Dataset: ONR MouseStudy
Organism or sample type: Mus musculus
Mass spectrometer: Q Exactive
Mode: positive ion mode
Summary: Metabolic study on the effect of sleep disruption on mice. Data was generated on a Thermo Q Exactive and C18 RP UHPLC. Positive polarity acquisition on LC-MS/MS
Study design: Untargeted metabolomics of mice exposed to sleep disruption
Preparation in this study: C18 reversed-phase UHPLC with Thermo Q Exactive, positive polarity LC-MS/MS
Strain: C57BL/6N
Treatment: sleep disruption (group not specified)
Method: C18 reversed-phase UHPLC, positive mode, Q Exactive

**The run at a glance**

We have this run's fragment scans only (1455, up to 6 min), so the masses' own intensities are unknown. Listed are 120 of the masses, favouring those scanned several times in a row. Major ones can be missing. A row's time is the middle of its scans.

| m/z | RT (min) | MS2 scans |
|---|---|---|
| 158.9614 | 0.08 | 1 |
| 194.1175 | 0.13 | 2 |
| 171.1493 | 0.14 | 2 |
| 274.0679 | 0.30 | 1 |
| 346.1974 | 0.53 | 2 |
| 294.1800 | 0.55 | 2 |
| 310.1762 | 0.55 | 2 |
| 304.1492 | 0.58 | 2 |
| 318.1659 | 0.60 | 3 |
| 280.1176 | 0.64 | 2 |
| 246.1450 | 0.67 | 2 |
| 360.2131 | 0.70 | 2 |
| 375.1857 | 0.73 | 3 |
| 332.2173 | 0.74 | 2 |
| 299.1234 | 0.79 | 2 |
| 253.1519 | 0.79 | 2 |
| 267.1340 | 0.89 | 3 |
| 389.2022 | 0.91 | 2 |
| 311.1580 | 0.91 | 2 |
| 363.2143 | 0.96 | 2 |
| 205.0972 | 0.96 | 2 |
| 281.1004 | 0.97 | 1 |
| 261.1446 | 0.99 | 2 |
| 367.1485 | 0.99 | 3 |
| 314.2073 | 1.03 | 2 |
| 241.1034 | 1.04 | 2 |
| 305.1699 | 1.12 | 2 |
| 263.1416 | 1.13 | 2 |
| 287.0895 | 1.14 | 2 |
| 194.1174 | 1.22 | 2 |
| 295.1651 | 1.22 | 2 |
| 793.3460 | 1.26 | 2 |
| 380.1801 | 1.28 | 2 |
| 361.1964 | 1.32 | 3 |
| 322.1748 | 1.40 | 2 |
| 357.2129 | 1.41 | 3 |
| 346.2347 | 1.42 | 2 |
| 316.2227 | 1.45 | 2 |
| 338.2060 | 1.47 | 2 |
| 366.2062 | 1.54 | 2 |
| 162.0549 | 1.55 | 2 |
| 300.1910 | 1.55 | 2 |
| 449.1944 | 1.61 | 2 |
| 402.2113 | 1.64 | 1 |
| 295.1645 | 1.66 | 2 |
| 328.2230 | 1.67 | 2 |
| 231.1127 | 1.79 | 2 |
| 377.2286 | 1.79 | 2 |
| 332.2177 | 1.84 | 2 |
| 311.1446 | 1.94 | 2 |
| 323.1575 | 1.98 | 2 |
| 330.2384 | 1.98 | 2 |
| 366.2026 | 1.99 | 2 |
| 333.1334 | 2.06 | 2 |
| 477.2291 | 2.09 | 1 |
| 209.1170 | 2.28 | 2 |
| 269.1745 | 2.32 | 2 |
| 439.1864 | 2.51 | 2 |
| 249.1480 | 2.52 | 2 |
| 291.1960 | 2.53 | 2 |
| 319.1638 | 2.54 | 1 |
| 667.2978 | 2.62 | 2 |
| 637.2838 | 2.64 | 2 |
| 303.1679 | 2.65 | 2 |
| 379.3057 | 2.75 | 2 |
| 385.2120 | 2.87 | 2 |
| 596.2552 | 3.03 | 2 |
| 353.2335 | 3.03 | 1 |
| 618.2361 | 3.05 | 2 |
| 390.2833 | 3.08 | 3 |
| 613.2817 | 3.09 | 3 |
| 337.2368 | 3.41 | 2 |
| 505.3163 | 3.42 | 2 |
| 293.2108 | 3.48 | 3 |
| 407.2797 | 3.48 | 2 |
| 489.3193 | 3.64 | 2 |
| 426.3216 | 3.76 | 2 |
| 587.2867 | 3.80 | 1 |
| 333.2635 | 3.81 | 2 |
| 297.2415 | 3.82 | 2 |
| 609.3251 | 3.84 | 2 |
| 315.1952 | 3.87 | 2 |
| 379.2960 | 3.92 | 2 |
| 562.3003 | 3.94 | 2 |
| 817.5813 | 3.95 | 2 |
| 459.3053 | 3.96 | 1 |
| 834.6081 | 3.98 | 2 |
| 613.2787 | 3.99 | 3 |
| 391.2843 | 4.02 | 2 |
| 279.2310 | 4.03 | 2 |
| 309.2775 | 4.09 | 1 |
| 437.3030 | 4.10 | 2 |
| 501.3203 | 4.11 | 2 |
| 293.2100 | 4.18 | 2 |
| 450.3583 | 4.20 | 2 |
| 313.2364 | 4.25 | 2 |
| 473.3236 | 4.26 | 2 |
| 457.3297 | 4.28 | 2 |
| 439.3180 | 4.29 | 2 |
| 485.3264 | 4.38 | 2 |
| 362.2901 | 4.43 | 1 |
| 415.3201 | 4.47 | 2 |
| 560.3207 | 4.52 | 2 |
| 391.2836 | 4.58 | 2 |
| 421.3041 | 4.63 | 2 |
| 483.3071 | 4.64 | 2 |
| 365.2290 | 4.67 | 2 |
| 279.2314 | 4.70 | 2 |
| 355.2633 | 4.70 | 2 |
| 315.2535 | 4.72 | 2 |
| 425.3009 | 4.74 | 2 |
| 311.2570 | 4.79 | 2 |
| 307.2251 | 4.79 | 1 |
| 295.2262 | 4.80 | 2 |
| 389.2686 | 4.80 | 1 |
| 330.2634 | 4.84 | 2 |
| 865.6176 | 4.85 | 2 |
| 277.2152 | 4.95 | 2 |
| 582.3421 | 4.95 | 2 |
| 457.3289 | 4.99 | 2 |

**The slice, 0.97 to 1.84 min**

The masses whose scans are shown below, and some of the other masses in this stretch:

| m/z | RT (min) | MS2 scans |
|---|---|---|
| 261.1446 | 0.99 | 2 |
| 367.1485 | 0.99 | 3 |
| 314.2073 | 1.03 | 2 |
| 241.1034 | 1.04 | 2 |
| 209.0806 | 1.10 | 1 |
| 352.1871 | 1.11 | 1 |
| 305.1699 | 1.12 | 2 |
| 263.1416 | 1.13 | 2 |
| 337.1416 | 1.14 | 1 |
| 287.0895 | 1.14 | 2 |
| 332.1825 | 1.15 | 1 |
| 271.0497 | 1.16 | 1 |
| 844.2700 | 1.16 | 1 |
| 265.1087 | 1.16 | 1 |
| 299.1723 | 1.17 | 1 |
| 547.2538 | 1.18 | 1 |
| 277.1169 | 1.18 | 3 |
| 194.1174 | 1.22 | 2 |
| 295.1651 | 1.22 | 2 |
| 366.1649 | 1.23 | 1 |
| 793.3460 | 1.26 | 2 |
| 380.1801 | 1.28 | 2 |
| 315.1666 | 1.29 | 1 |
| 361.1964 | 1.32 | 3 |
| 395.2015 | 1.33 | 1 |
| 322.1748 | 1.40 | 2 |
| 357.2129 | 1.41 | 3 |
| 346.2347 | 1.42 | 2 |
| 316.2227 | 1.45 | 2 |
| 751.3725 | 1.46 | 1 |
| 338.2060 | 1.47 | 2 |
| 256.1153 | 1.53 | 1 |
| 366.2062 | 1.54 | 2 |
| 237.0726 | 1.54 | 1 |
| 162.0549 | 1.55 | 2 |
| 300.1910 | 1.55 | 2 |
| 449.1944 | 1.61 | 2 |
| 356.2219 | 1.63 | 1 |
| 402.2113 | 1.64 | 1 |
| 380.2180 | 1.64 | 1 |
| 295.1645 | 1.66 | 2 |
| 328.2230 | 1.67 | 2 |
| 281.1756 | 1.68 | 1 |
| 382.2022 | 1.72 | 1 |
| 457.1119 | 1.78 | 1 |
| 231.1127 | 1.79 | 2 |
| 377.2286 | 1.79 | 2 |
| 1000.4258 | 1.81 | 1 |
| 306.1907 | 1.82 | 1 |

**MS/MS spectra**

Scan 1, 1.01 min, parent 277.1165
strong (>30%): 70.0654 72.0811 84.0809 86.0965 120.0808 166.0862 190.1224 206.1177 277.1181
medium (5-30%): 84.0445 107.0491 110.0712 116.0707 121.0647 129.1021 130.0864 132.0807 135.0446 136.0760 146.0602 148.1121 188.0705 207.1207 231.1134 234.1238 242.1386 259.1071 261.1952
Likely formula C14H16N2O4 ([M+H]+, ion C14H17N2O4+).
Peak formulas, by exact mass:
- m/z 277.1181 precursor
- m/z 259.1071 C14H15N2O3+
- m/z 231.1134 C13H15N2O2+
- m/z 206.1177 C12H16NO2+
- m/z 190.1224 C12H16NO+
- m/z 188.0705 C11H10NO2+
- m/z 166.0862 C9H12NO2+
- m/z 148.1121 C10H14N+
- m/z 146.0602 C9H8NO+
- m/z 136.0760 C8H10NO+
- m/z 135.0446 C8H7O2+
- m/z 132.0807 C9H10N+
- m/z 130.0864 C6H12NO2+
- m/z 129.1021 C6H13N2O+
- m/z 121.0647 C8H9O+
- m/z 120.0808 C8H10N+
- m/z 116.0707 C5H10NO2+
- m/z 107.0491 C7H7O+
- m/z 86.0965 C5H12N+
- m/z 84.0809 C5H10N+
- m/z 84.0445 C4H6NO+
- m/z 72.0811 C4H10N+
- m/z 70.0654 C4H8N+

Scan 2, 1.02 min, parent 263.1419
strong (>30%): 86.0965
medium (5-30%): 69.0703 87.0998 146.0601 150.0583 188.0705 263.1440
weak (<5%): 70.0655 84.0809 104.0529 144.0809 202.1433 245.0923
Ion formula probably C11H23N2O3S+. The call may need more than this one scan.
Peak formulas, by exact mass:
- m/z 263.1440 precursor
- m/z 150.0583 C5H12NO2S+
- m/z 86.0965 C5H12N+
- m/z 69.0703 C5H9+
Chance of each structure for C11H22N2O3S [M+H]+:
- Leu-met, CSCCC(NC(=O)C(N)CC(C)C)C(=O)O (0.11)
- H-Ile-Met-OH, CCC(C)C(N)C(=O)NC(CCSC)C(=O)O (0.04)
- something else (0.85)

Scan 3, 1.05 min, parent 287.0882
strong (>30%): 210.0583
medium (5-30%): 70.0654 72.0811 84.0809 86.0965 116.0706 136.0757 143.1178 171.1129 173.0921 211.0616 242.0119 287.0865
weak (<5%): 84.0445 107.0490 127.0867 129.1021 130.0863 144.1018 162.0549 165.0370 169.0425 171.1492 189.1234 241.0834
Ranked ion formulas (unconfirmed): C12H19N2O2S2+ 0.66. The first would be C12H18N2O2S2 as [M+H]+. Under C12H19N2O2S2+: fragment formulas: 210.0583 C10H12NO2S+, 171.1129 C8H15N2O2+, 143.1178 C7H15N2O+, 136.0757 C8H10NO+, 129.1021 C6H13N2O+, 116.0706 C5H10NO2+, 107.0490 C7H7O+, 86.0965 C5H12N+, 84.0809 C5H10N+, 72.0811 C4H10N+, 70.0654 C4H8N+.

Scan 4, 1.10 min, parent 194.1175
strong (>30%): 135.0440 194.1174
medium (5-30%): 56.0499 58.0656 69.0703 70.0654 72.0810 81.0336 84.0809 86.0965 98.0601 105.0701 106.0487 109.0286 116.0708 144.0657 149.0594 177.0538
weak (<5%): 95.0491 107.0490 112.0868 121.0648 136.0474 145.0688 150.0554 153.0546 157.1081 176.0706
Likely formula C11H15NO2 ([M+H]+, ion C11H16NO2+).
Peak formulas, by exact mass:
- m/z 194.1174 precursor
- m/z 150.0554 C8H8NO2+
- m/z 149.0594 C9H9O2+
- m/z 135.0440 C8H7O2+
- m/z 121.0648 C8H9O+
- m/z 116.0708 C5H10NO2+
- m/z 109.0286 C6H5O2+
- m/z 107.0490 C7H7O+
- m/z 105.0701 C8H9+
- m/z 98.0601 C5H8NO+
- m/z 95.0491 C6H7O+
- m/z 86.0965 C5H12N+
- m/z 84.0809 C5H10N+
- m/z 81.0336 C5H5O+
- m/z 72.0810 C4H10N+
- m/z 70.0654 C4H8N+
- m/z 69.0703 C5H9+
- m/z 58.0656 C3H8N+
- m/z 56.0499 C3H6N+
Chance of each structure for C11H15NO2 [M+H]+:
- 3,4-Methylenedioxy-N-methylamphetamine (MDMA), CNC(C)Cc1ccc2c(c1)OCO2 (0.20)
- 1-(2,3-dihydro-1,4-benzodioxin-3-yl)propan-2-amine, CC(N)CC1COc2ccccc2O1 (0.08)
- CN(C)CC1COc2ccccc2O1 (0.05)
- N-ethyl-N-methyl-2,3-dihydro-1,4-benzodioxin-3-amine, CCN(C)C1COc2ccccc2O1 (0.03)
- something else (0.64)

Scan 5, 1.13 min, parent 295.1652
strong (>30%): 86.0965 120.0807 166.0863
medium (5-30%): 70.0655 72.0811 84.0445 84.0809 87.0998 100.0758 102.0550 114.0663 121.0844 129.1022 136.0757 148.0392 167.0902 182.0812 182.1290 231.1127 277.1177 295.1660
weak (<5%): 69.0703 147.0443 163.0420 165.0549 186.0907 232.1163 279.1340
[M+H]+ of C15H22N2O4; probably H-Leu-Tyr-OH, CC(C)CC(N)C(=O)NC(Cc1ccc(O)cc1)C(=O)O or a near isomer. Likely class: Carboxylic acids and derivatives.
Peak formulas, by exact mass:
- m/z 295.1660 precursor
- m/z 279.1340 C14H19N2O4+
- m/z 231.1127 C13H15N2O2+
- m/z 186.0907 C12H12NO+
- m/z 182.0812 C9H12NO3+
- m/z 166.0863 C9H12NO2+
- m/z 165.0549 C9H9O3+
- m/z 148.0392 C8H6NO2+
- m/z 147.0443 C9H7O2+
- m/z 136.0757 C8H10NO+
- m/z 129.1022 C6H13N2O+
- m/z 120.0807 C8H10N+
- m/z 102.0550 C4H8NO2+
- m/z 100.0758 C5H10NO+
- m/z 86.0965 C5H12N+
- m/z 84.0809 C5H10N+
- m/z 84.0445 C4H6NO+
- m/z 72.0811 C4H10N+
- m/z 70.0655 C4H8N+
- m/z 69.0703 C5H9+

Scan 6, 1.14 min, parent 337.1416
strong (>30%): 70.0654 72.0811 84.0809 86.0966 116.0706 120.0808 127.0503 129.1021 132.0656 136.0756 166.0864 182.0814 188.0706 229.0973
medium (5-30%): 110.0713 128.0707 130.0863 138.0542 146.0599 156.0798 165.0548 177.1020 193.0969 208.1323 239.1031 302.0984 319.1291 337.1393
Likely formula C16H20N2O6 ([M+H]+, ion C16H21N2O6+). Likely class: Carboxylic acids and derivatives.
Peak formulas, by exact mass:
- m/z 337.1393 precursor
- m/z 319.1291 C16H19N2O5+
- m/z 239.1031 C11H15N2O4+
- m/z 229.0973 C13H13N2O2+
- m/z 208.1323 C12H18NO2+
- m/z 193.0969 C10H13N2O2+
- m/z 188.0706 C11H10NO2+
- m/z 182.0814 C9H12NO3+
- m/z 177.1020 C10H13N2O+
- m/z 166.0864 C9H12NO2+
- m/z 165.0548 C9H9O3+
- m/z 156.0798 C11H10N+
- m/z 146.0599 C9H8NO+
- m/z 138.0542 C7H8NO2+
- m/z 136.0756 C8H10NO+
- m/z 132.0656 C5H10NO3+
- m/z 130.0863 C6H12NO2+
- m/z 129.1021 C6H13N2O+
- m/z 128.0707 C6H10NO2+
- m/z 127.0503 C5H7N2O2+
- m/z 120.0808 C8H10N+
- m/z 116.0706 C5H10NO2+
- m/z 86.0966 C5H12N+
- m/z 84.0809 C5H10N+
- m/z 72.0811 C4H10N+
- m/z 70.0654 C4H8N+

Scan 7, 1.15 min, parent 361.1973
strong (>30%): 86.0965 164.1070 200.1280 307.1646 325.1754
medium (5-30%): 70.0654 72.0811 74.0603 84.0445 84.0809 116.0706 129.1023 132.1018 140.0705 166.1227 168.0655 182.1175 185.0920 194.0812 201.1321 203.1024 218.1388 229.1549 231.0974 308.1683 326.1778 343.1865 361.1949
Likely formula C16H28N2O7 ([M+H]+, ion C16H29N2O7+).
Peak formulas, by exact mass:
- m/z 361.1949 precursor
- m/z 343.1865 C16H27N2O6+
- m/z 325.1754 C16H25N2O5+
- m/z 307.1646 C16H23N2O4+
- m/z 231.0974 C9H15N2O5+
- m/z 229.1549 C11H21N2O3+
- m/z 218.1388 C10H20NO4+
- m/z 203.1024 C8H15N2O4+
- m/z 200.1280 C10H18NO3+
- m/z 194.0812 C10H12NO3+
- m/z 185.0920 C8H13N2O3+
- m/z 182.1175 C10H16NO2+
- m/z 168.0655 C8H10NO3+
- m/z 166.1227 C10H16NO+
- m/z 164.1070 C10H14NO+
- m/z 140.0705 C7H10NO2+
- m/z 132.1018 C6H14NO2+
- m/z 129.1023 C6H13N2O+
- m/z 116.0706 C5H10NO2+
- m/z 86.0965 C5H12N+
- m/z 84.0809 C5H10N+
- m/z 84.0445 C4H6NO+
- m/z 74.0603 C3H8NO+
- m/z 72.0811 C4H10N+
- m/z 70.0654 C4H8N+

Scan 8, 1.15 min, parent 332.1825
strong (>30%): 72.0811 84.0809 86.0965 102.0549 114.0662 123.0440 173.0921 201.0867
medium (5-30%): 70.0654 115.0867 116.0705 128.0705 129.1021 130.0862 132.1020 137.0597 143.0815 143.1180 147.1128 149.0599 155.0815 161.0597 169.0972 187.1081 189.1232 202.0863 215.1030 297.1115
Ion formula probably C14H26N3O6+. This scan alone may not settle the call.
Peak formulas, by exact mass:
- m/z 215.1030 C9H15N2O4+
- m/z 202.0863 C12H12NO2+
- m/z 201.0867 C8H13N2O4+
- m/z 189.1232 C8H17N2O3+
- m/z 187.1081 C8H15N2O3+
- m/z 173.0921 C7H13N2O3+
- m/z 169.0972 C8H13N2O2+
- m/z 161.0597 C10H9O2+
- m/z 155.0815 C7H11N2O2+
- m/z 149.0599 C9H9O2+
- m/z 147.1128 C6H15N2O2+
- m/z 143.1180 C7H15N2O+
- m/z 143.0815 C6H11N2O2+
- m/z 137.0597 C8H9O2+
- m/z 132.1020 C6H14NO2+
- m/z 130.0862 C6H12NO2+
- m/z 129.1021 C6H13N2O+
- m/z 128.0705 C6H10NO2+
- m/z 123.0440 C7H7O2+
- m/z 115.0867 C5H11N2O+
- m/z 114.0662 C4H8N3O+
- m/z 102.0549 C4H8NO2+
- m/z 86.0965 C5H12N+
- m/z 84.0809 C5H10N+
- m/z 72.0811 C4H10N+
- m/z 70.0654 C4H8N+

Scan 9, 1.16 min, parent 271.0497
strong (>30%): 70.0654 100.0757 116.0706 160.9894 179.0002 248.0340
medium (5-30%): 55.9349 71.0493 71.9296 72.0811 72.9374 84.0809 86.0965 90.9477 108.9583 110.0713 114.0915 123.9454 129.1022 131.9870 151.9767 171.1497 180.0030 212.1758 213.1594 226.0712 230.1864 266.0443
Probably not a sample metabolite as such: iron adduct ion, FeC10H17NO4+.

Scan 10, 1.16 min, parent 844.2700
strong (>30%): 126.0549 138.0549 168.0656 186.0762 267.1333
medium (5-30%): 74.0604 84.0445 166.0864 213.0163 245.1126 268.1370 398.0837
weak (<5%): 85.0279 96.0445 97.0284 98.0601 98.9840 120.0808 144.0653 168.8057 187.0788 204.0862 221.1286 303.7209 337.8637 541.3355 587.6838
Low-mass fragments fit 84.0445 C4H6NO+, 74.0604 C3H8NO+.

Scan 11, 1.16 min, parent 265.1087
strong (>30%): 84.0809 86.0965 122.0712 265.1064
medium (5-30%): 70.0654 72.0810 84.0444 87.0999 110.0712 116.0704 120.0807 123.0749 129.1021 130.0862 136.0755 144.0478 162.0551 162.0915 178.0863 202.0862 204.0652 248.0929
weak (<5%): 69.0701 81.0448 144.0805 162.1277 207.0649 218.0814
Ranked ion formulas (unconfirmed): C15H13N4O+ 0.38. Low-mass fragments fit 120.0807 C8H10N+, 86.0965 C5H12N+, 84.0809 C5H10N+, 84.0444 C4H6NO+, 72.0810 C4H10N+, 70.0654 C4H8N+. Often a marker: 86.0965 (leucine or isoleucine immonium), 84.0809 (lysine or pipecolate immonium), 70.0654 (proline immonium); isomers are possible.

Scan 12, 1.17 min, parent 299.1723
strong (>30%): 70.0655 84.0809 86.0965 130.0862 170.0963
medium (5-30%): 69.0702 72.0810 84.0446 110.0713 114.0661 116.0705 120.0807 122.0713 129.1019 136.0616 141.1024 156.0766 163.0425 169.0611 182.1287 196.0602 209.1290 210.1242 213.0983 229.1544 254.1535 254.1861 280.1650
Ion formula probably C18H23N2O2+.
Peak formulas, by exact mass:
- m/z 254.1535 C17H20NO+
- m/z 209.1290 C11H17N2O2+
- m/z 170.0963 C12H12N+
- m/z 141.1024 C7H13N2O+
- m/z 130.0862 C6H12NO2+
- m/z 129.1019 C6H13N2O+
- m/z 120.0807 C8H10N+
- m/z 116.0705 C5H10NO2+
- m/z 86.0965 C5H12N+
- m/z 84.0809 C5H10N+
- m/z 84.0446 C4H6NO+
- m/z 72.0810 C4H10N+
- m/z 70.0655 C4H8N+
- m/z 69.0702 C5H9+

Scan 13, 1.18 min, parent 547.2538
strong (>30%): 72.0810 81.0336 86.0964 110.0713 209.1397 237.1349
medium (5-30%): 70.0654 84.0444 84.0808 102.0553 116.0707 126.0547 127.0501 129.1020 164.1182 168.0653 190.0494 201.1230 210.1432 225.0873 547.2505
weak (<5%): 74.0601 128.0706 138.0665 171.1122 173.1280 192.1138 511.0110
Low-mass fragments fit 127.0501 C5H7N2O2+, 116.0707 C5H10NO2+, 102.0553 C4H8NO2+, 86.0964 C5H12N+, 84.0808 C5H10N+, 84.0444 C4H6NO+, 72.0810 C4H10N+, 70.0654 C4H8N+. Often a marker: 86.0964 (leucine or isoleucine immonium), 84.0808 (lysine or pipecolate immonium), 70.0654 (proline immonium); isomers are possible.

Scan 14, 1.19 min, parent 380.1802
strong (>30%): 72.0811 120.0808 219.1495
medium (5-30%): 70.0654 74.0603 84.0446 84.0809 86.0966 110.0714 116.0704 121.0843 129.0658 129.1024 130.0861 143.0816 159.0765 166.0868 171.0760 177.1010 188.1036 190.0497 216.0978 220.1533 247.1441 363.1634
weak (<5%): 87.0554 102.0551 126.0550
[M+H]+ of C18H25N3O6; a weak lead is Val-Phe-Asp, CC(C)C(N)C(=O)NC(Cc1ccccc1)C(=O)NC(CC(=O)O)C(=O)O or something close to it.
Peak formulas, by exact mass:
- m/z 247.1441 C14H19N2O2+
- m/z 219.1495 C13H19N2O+
- m/z 216.0978 C8H14N3O4+
- m/z 190.0497 C10H8NO3+
- m/z 188.1036 C7H14N3O3+
- m/z 177.1010 C10H13N2O+
- m/z 171.0760 C7H11N2O3+
- m/z 166.0868 C9H12NO2+
- m/z 159.0765 C6H11N2O3+
- m/z 143.0816 C6H11N2O2+
- m/z 130.0861 C6H12NO2+
- m/z 129.1024 C6H13N2O+
- m/z 129.0658 C5H9N2O2+
- m/z 126.0550 C6H8NO2+
- m/z 120.0808 C8H10N+
- m/z 116.0704 C5H10NO2+
- m/z 110.0714 C5H8N3+
- m/z 102.0551 C4H8NO2+
- m/z 87.0554 C3H7N2O+
- m/z 86.0966 C5H12N+
- m/z 84.0809 C5H10N+
- m/z 84.0446 C4H6NO+
- m/z 74.0603 C3H8NO+
- m/z 72.0811 C4H10N+
- m/z 70.0654 C4H8N+

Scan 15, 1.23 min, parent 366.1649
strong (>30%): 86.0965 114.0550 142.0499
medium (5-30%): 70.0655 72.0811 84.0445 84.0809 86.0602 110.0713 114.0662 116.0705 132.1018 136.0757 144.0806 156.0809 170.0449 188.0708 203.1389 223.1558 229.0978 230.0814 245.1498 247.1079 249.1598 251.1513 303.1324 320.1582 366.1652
Ion formula probably C17H24N3O6+.
Peak formulas, by exact mass:
- m/z 366.1652 precursor
- m/z 303.1324 C16H19N2O4+
- m/z 251.1513 C14H21NO3+•
- m/z 249.1598 C14H21N2O2+
- m/z 247.1079 C13H15N2O3+
- m/z 245.1498 C11H21N2O4+
- m/z 230.0814 C13H12NO3+
- m/z 229.0978 C13H13N2O2+
- m/z 223.1558 C13H21NO2+•
- m/z 203.1389 C9H19N2O3+
- m/z 188.0708 C11H10NO2+
- m/z 170.0449 C7H8NO4+
- m/z 156.0809 C11H10N+
- m/z 144.0806 C10H10N+
- m/z 142.0499 C6H8NO3+
- m/z 136.0757 C8H10NO+
- m/z 132.1018 C6H14NO2+
- m/z 116.0705 C5H10NO2+
- m/z 114.0662 C4H8N3O+
- m/z 114.0550 C5H8NO2+
- m/z 110.0713 C5H8N3+
- m/z 86.0965 C5H12N+
- m/z 86.0602 C4H8NO+
- m/z 84.0809 C5H10N+
- m/z 84.0445 C4H6NO+
- m/z 72.0811 C4H10N+
- m/z 70.0655 C4H8N+

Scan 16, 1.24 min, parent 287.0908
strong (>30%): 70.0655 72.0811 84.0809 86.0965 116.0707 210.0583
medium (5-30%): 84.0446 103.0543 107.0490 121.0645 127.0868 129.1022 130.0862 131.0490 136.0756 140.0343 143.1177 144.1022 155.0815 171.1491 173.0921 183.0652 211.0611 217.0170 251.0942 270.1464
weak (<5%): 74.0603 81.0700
Low-mass fragments fit 144.1022 C7H14NO2+, 140.0343 C6H6NO3+, 116.0707 C5H10NO2+, 103.0543 C8H7+, 86.0965 C5H12N+, 84.0809 C5H10N+, 84.0446 C4H6NO+, 72.0811 C4H10N+, 70.0655 C4H8N+. Often a marker: 86.0965 (leucine or isoleucine immonium), 84.0809 (lysine or pipecolate immonium), 70.0655 (proline immonium); isomers are possible.

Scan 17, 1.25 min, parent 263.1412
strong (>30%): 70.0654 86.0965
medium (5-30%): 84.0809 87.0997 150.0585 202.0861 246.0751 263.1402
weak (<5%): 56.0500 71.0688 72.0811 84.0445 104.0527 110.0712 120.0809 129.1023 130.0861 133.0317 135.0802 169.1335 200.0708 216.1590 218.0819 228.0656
[M+H]+ of C11H22N2O3S; probably Leu-met, CSCCC(NC(=O)C(N)CC(C)C)C(=O)O or a near isomer. Likely class: Carboxylic acids and derivatives.
Peak formulas, by exact mass:
- m/z 263.1402 precursor
- m/z 150.0585 C5H12NO2S+
- m/z 133.0317 C5H9O2S+
- m/z 120.0809 C8H10N+
- m/z 86.0965 C5H12N+
- m/z 84.0809 C5H10N+
- m/z 84.0445 C4H6NO+
- m/z 72.0811 C4H10N+
- m/z 70.0654 C4H8N+
Chance of each structure for C11H22N2O3S [M+H]+:
- Leu-met, CSCCC(NC(=O)C(N)CC(C)C)C(=O)O (0.28)
- H-Ile-Met-OH, CCC(C)C(N)C(=O)NC(CCSC)C(=O)O (0.06)
- something else (0.66)

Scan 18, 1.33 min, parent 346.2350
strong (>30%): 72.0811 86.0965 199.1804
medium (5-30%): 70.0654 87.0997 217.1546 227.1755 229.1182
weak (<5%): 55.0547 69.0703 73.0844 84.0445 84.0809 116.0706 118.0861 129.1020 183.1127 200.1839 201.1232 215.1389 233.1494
[M+H]+ of C16H31N3O5; a weak lead is Leu-Thr-Ile, CCC(C)C(NC(=O)C(NC(=O)C(N)CC(C)C)C(C)O)C(=O)O or something close to it. Likely class: Polypeptides.
Peak formulas, by exact mass:
- m/z 229.1182 C10H17N2O4+
- m/z 227.1755 C12H23N2O2+
- m/z 217.1546 C10H21N2O3+
- m/z 201.1232 C9H17N2O3+
- m/z 199.1804 C11H23N2O+
- m/z 116.0706 C5H10NO2+
- m/z 86.0965 C5H12N+
- m/z 84.0809 C5H10N+
- m/z 72.0811 C4H10N+
- m/z 70.0654 C4H8N+

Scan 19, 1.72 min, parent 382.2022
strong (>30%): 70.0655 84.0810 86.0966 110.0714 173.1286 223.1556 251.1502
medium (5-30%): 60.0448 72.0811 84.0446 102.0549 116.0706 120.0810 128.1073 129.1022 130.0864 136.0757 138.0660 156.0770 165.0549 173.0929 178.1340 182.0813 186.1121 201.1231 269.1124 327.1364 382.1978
Low-mass fragments fit 128.1073 C7H14NO+, 120.0810 C8H10N+, 116.0706 C5H10NO2+, 102.0549 C4H8NO2+, 86.0966 C5H12N+, 84.0810 C5H10N+, 84.0446 C4H6NO+, 72.0811 C4H10N+, 70.0655 C4H8N+, 60.0448 C2H6NO+. Often a marker: 120.0810 (phenylalanine immonium), 86.0966 (leucine or isoleucine immonium), 84.0810 (lysine or pipecolate immonium); isomers are possible.

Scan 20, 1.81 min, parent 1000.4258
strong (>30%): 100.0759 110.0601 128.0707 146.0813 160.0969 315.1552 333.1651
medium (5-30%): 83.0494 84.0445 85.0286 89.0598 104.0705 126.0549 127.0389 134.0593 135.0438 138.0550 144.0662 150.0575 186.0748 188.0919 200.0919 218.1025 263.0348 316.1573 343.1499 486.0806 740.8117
Low-mass fragments fit 146.0813 C6H12NO3+, 144.0662 C6H10NO3+, 104.0705 C4H10NO2+, 89.0598 C4H9O2+, 85.0286 C4H5O2+, 84.0445 C4H6NO+.

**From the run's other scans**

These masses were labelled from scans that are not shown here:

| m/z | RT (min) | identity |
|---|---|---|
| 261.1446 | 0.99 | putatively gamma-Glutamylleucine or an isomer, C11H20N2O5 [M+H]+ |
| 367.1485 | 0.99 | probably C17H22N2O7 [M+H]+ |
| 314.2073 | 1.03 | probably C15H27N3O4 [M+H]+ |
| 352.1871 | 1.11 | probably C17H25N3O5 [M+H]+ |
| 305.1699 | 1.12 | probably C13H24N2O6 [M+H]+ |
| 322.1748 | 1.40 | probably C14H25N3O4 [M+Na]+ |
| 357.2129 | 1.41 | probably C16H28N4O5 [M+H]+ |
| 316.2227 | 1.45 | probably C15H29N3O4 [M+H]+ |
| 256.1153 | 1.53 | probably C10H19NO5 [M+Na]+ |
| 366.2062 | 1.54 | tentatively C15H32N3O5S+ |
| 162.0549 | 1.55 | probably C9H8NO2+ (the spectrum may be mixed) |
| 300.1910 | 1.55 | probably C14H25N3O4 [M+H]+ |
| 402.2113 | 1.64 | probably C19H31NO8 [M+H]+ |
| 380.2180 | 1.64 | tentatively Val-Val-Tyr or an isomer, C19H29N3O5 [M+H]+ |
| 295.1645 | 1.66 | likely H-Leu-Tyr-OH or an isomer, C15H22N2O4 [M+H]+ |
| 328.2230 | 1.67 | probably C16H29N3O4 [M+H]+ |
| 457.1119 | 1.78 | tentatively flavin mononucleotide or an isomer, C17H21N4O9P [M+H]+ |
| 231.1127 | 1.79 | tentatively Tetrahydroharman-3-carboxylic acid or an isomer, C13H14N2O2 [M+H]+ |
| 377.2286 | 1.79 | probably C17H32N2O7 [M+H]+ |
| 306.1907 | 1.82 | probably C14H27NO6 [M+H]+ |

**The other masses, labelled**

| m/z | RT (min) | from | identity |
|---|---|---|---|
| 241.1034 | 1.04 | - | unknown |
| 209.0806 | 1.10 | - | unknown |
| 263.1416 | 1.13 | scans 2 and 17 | likely Leu-met or an isomer, C11H22N2O3S [M+H]+ |
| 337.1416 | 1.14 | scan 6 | probably C16H20N2O6 [M+H]+ |
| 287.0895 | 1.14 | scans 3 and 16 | unknown |
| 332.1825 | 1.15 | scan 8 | tentatively C14H26N3O6+ |
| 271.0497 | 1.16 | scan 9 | probably an iron adduct ion |
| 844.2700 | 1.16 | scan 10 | unknown |
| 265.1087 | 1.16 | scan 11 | unknown |
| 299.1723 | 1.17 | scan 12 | tentatively C18H23N2O2+ |
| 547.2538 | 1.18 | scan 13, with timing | probably [2M+Na]+ of the molecule that gives 263.1416 (likely Leu-met or an isomer) |
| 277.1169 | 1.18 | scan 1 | probably C14H16N2O4 [M+H]+ |
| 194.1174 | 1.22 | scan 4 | probably C11H15NO2 [M+H]+ |
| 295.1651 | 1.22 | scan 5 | likely H-Leu-Tyr-OH or an isomer, C15H22N2O4 [M+H]+ |
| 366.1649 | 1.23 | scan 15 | tentatively C17H24N3O6+ |
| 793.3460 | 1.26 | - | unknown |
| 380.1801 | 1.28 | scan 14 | tentatively Val-Phe-Asp or an isomer, C18H25N3O6 [M+H]+ |
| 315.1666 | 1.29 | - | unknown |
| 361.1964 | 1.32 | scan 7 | probably C16H28N2O7 [M+H]+ |
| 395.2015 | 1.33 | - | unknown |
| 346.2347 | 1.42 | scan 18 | tentatively Leu-Thr-Ile or an isomer, C16H31N3O5 [M+H]+ |
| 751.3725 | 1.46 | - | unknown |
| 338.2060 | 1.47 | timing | probably [M+Na]+ of the molecule that gives 316.2227 (C15H29N3O4) |
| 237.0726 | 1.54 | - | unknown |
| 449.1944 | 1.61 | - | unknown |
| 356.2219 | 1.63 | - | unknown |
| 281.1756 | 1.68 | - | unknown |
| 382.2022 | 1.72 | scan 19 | unknown |
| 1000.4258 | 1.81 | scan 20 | unknown |

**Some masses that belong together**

- At 1.13 min, 2 masses probably come from one molecule, likely Leu-met or an isomer (C11H22N2O3S): 263.1416 [M+H]+ and 547.2538 [2M+Na]+.
- At 1.45 min, 2 masses probably come from one molecule, C15H29N3O4: 316.2227 [M+H]+ and 338.2060 [M+Na]+.